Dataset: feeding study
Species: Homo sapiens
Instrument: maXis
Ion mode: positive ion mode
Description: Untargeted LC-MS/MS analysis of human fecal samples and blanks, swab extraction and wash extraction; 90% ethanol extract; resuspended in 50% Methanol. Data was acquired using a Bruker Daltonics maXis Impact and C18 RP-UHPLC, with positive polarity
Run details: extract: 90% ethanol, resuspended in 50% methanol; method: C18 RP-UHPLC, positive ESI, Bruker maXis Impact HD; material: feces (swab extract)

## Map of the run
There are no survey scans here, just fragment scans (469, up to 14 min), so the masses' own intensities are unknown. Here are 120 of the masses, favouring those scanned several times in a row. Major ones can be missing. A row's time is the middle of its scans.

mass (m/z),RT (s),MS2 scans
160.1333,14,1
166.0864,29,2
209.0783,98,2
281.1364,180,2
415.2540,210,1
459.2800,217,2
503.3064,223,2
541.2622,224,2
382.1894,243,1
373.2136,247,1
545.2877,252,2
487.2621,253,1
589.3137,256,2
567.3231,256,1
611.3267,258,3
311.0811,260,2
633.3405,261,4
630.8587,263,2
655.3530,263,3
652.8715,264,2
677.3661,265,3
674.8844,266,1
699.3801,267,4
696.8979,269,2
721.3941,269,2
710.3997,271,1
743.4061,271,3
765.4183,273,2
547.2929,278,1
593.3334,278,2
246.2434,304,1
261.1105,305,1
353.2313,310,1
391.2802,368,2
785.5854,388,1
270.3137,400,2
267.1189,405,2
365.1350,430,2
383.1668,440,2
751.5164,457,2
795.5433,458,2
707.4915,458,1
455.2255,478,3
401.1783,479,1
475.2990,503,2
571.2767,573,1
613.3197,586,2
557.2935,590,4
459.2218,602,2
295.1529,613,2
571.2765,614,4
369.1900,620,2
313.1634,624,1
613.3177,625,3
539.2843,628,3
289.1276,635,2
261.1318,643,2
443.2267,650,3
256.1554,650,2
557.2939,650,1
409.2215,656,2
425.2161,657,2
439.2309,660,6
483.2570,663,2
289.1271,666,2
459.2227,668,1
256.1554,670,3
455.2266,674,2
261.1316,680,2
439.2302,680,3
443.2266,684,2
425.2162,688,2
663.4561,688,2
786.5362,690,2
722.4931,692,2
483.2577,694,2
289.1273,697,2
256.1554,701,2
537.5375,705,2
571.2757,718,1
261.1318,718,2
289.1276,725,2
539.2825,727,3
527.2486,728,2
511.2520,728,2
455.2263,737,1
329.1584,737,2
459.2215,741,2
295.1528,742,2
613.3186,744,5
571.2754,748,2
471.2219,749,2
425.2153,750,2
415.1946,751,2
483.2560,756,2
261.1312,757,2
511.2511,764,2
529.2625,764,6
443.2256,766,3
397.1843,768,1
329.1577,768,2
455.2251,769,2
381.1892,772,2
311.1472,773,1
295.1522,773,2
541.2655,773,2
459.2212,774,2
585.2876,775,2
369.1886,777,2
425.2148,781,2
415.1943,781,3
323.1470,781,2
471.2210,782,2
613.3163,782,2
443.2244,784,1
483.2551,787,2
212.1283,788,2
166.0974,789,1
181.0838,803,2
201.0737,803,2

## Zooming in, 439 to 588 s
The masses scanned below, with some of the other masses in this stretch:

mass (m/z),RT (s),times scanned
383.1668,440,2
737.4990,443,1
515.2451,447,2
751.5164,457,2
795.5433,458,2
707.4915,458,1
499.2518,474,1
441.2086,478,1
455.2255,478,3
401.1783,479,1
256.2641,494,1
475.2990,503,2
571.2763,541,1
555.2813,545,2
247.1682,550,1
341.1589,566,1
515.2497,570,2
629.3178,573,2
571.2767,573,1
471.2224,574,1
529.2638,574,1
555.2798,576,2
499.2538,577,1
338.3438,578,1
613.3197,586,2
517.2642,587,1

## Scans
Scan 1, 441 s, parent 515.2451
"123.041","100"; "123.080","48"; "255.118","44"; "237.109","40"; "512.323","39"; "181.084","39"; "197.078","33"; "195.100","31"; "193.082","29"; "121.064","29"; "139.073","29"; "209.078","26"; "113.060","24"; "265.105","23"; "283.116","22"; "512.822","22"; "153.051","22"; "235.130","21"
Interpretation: Best ion formula, uncertain: C21H35N6O9+. The call may need more than this one scan.
Peak formulas, by exact mass:
- 121.064 = C8H9O+
- 113.060 = C6H9O2+

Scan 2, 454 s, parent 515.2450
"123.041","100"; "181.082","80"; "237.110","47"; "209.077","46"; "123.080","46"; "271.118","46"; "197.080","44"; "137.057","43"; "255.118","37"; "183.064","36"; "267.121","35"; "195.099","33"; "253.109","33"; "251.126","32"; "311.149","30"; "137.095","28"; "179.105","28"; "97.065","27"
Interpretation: Best ion formula, uncertain: C21H35N6O9+. The call may need more than this one scan.
Peak formulas, by exact mass:
- 97.065 = C6H9O+

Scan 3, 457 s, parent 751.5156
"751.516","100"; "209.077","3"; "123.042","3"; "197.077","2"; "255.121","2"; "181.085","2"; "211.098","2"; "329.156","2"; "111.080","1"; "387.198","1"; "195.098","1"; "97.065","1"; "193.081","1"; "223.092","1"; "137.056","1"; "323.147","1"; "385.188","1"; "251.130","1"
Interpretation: Best ion formula, uncertain: C37H76NaO13+. This ion alone may not settle the call.
Peak formulas, by exact mass:
- 751.516 = C37H76NaO13+ precursor
- 385.188 = C19H29O8+
- 251.130 = C14H19O4+
- 211.098 = C11H15O4+
- 97.065 = C6H9O+

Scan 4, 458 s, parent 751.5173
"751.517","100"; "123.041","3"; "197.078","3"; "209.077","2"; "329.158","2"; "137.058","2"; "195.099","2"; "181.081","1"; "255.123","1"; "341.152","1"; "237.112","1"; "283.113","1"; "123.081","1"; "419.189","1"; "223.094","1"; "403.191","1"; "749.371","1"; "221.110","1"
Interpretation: Best ion formula, uncertain: C37H76NaO13+. This ion alone may not settle the call.

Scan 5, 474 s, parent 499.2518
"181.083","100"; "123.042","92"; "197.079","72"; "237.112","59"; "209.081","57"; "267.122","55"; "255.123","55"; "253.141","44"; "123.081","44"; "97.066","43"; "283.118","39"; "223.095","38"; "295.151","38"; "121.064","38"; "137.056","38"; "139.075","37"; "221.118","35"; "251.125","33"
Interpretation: Ranked ion formulas (unconfirmed): C23H40NaO10+ 0.12.

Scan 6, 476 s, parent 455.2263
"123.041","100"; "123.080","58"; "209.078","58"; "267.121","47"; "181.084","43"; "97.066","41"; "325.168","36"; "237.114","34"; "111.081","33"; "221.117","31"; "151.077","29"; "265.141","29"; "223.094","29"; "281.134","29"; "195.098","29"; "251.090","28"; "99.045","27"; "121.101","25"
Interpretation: Likely formula C21H36O9 ([M+Na]+, ion C21H36NaO9+). A better scan would help confirm this.
Peak formulas, by exact mass:
- 281.134 = C13H22NaO5+
- 251.090 = C11H16NaO5+
- 221.117 = C13H17O3+
- 121.101 = C9H13+
- 111.081 = C7H11O+
- 99.045 = C5H7O2+
- 97.066 = C6H9O+

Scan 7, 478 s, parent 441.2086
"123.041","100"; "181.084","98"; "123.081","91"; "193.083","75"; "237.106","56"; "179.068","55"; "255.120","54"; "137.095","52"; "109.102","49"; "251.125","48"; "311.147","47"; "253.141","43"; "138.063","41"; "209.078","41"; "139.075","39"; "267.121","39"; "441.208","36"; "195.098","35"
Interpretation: Best ion formula, uncertain: C20H34NaO9+. A better scan would help confirm this.
Peak formulas, by exact mass:
- 441.208 = C20H34NaO9+ precursor
- 193.083 = C9H14NaO3+
- 139.075 = C8H11O2+
- 109.102 = C8H13+

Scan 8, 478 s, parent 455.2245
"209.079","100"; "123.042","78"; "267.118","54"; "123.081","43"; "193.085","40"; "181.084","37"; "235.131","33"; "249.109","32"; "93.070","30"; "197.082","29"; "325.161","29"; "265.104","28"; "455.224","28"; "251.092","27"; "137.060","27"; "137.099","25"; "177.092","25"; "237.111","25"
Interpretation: Likely formula C21H36O9 ([M+Na]+, ion C21H36NaO9+). A better scan would help confirm this.
Peak formulas, by exact mass:
- 455.224 = C21H36NaO9+ precursor
- 325.161 = C15H26NaO6+
- 265.104 = C12H18NaO5+
- 249.109 = C12H18NaO4+
- 177.092 = C11H13O2+
- 93.070 = C7H9+

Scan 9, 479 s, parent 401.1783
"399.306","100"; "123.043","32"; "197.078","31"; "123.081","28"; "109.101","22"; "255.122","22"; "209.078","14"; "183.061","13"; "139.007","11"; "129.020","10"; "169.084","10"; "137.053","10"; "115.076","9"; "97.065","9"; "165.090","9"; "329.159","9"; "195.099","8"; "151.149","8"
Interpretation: Fragments with one fitting formula: 151.149 C11H19+.

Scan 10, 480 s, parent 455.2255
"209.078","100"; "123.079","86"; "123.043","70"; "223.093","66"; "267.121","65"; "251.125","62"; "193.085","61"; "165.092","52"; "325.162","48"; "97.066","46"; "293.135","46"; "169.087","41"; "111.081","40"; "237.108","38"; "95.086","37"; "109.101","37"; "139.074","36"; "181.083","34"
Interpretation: Likely formula C21H36O9 ([M+Na]+, ion C21H36NaO9+). A better scan would help confirm this.
Peak formulas, by exact mass:
- 293.135 = C14H22NaO5+
- 223.093 = C10H16NaO4+
- 169.087 = C9H13O3+
- 165.092 = C10H13O2+
- 139.074 = C6H12NaO2+
- 111.081 = C7H11O+
- 109.101 = C8H13+
- 97.066 = C6H9O+
- 95.086 = C7H11+

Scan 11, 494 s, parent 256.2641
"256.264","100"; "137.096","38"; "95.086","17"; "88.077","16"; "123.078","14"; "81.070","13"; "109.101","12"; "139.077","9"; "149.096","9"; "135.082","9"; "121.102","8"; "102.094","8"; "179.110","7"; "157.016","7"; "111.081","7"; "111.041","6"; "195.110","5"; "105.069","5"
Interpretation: Likely formula C16H33NO ([M+H]+, ion C16H34NO+).

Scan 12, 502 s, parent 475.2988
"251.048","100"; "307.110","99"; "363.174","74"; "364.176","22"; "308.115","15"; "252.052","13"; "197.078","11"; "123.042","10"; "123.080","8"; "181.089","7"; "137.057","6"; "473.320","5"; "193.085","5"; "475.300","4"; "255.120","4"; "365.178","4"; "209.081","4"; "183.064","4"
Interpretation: Likely formula C28H43O4P ([M+H]+, ion C28H44O4P+). Class: Organic phosphoric acids and derivatives.
Peak formulas, by exact mass:
- 475.300 = C28H44O4P+ precursor
- 363.174 = C20H28O4P+
- 307.110 = C16H20O4P+

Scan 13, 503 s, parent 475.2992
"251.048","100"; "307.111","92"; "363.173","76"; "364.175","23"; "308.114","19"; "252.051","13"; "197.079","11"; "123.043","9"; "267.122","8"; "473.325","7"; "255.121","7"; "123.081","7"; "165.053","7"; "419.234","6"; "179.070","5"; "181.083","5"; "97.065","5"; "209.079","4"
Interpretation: Likely formula C28H43O4P ([M+H]+, ion C28H44O4P+).
Peak formulas, by exact mass:
- 419.234 = C24H36O4P+ (loss of C4H8)
- 363.173 = C20H28O4P+
- 307.111 = C16H20O4P+
- 97.065 = C6H9O+

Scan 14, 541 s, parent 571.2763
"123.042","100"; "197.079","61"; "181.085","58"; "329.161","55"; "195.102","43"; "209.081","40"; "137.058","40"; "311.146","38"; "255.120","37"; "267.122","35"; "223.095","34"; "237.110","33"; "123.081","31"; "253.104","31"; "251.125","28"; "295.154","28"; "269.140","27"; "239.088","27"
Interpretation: Unassigned.

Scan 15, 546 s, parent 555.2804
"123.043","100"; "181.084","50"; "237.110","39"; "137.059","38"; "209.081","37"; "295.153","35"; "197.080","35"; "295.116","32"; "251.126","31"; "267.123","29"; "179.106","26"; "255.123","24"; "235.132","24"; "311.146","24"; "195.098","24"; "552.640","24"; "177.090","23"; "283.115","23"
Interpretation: Ranked ion formulas (unconfirmed): C28H43O11+ 0.26.

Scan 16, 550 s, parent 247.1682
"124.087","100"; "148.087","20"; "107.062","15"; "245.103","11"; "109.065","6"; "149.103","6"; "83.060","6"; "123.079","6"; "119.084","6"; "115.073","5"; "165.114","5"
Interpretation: Best ion formula, uncertain: C12H19N6+.
Peak formulas, by exact mass:
- 165.114 = C8H13N4+ (loss of C4H6N2)
- 148.087 = C8H10N3+ (loss of C4H9N3)
- 124.087 = C6H10N3+
- 107.062 = C6H7N2+
- 83.060 = C4H7N2+

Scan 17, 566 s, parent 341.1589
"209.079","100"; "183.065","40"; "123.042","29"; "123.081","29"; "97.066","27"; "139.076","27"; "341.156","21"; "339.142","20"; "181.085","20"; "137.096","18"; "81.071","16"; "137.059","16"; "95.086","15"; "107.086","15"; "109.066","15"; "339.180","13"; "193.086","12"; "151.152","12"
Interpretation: Best ion formula, uncertain: C15H26NaO7+. A better scan would help confirm this.
Peak formulas, by exact mass:
- 341.156 = C15H26NaO7+ precursor
- 139.076 = C8H11O2+
- 137.096 = C9H13O+
- 109.066 = C7H9O+
- 107.086 = C8H11+
- 97.066 = C6H9O+
- 95.086 = C7H11+
- 81.071 = C6H9+

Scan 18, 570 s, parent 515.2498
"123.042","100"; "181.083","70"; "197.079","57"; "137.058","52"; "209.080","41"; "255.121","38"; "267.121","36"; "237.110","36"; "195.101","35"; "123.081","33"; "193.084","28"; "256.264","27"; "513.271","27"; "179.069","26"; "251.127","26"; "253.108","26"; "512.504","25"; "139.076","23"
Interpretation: Unknown.

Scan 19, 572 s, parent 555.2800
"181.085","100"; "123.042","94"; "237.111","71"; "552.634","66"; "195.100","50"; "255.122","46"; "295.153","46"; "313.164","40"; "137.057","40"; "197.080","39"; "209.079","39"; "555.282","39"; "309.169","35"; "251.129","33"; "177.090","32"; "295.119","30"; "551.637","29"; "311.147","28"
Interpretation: No annotation.

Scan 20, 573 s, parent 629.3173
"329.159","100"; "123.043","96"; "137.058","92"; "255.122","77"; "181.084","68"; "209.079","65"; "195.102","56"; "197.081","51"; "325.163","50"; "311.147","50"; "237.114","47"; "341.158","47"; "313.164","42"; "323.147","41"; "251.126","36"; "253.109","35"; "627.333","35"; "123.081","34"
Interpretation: Ranked ion formulas (unconfirmed): C31H49O13+ 0.15.

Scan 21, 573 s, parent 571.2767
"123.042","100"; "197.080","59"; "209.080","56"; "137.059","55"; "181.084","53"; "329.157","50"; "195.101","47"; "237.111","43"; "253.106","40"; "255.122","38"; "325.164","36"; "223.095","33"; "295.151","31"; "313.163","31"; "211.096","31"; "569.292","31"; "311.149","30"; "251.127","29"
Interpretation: No confident match or formula.

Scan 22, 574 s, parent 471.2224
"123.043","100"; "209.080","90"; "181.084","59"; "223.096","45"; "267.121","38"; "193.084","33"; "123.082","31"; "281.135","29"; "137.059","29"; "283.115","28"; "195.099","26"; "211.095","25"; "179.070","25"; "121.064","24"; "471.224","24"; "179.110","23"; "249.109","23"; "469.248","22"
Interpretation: No confident match or formula.

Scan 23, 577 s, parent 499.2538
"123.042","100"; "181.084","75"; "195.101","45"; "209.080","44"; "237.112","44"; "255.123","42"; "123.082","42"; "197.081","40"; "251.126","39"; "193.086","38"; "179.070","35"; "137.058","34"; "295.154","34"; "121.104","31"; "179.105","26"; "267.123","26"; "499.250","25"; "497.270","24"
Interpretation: Best ion formula, uncertain: C23H40NaO10+.
Peak formulas, by exact mass:
- 499.250 = C23H40NaO10+ precursor
- 193.086 = C11H13O3+

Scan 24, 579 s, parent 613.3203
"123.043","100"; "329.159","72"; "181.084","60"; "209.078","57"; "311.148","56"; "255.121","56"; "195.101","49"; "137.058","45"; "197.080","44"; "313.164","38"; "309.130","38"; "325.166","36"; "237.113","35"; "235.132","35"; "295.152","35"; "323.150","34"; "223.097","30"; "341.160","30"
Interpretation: Ranked ion formulas (unconfirmed): C31H49O12+ 0.32.

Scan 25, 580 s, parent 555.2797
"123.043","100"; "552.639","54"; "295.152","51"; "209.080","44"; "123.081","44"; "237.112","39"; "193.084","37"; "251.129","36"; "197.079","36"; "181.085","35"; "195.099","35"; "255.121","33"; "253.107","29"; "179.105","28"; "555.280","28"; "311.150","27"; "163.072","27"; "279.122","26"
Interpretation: Unknown.

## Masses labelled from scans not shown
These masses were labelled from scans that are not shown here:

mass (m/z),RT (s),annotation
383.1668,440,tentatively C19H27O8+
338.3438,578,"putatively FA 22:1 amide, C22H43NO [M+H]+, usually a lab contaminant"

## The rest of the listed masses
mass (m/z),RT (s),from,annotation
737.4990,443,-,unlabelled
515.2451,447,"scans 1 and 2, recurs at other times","tentatively C21H35N6O9+ (perhaps background, or a peak's tail)"
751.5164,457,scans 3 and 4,tentatively C37H76NaO13+
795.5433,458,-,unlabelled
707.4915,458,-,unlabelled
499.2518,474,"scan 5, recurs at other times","unlabelled (perhaps background, or a peak's tail)"
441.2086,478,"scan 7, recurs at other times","tentatively C20H34NaO9+ (perhaps background, or a peak's tail)"
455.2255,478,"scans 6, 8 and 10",probably C21H36O9 [M+Na]+
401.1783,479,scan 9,unlabelled
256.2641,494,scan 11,probably C16H33NO [M+H]+
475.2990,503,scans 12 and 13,probably C28H43O4P [M+H]+
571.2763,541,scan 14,unlabelled
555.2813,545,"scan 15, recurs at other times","unlabelled (perhaps background, or a peak's tail)"
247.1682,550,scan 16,tentatively C12H19N6+
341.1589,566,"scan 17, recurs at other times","tentatively C15H26NaO7+ (perhaps background, or a peak's tail)"
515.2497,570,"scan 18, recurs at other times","unlabelled (perhaps background, or a peak's tail)"
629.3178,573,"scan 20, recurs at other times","unlabelled (perhaps background, or a peak's tail)"
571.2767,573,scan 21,unlabelled
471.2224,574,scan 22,unlabelled
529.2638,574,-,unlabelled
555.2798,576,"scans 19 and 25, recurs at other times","unlabelled (perhaps background, or a peak's tail)"
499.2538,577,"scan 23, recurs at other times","tentatively C23H40NaO10+ (perhaps background, or a peak's tail)"
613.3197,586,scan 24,unlabelled
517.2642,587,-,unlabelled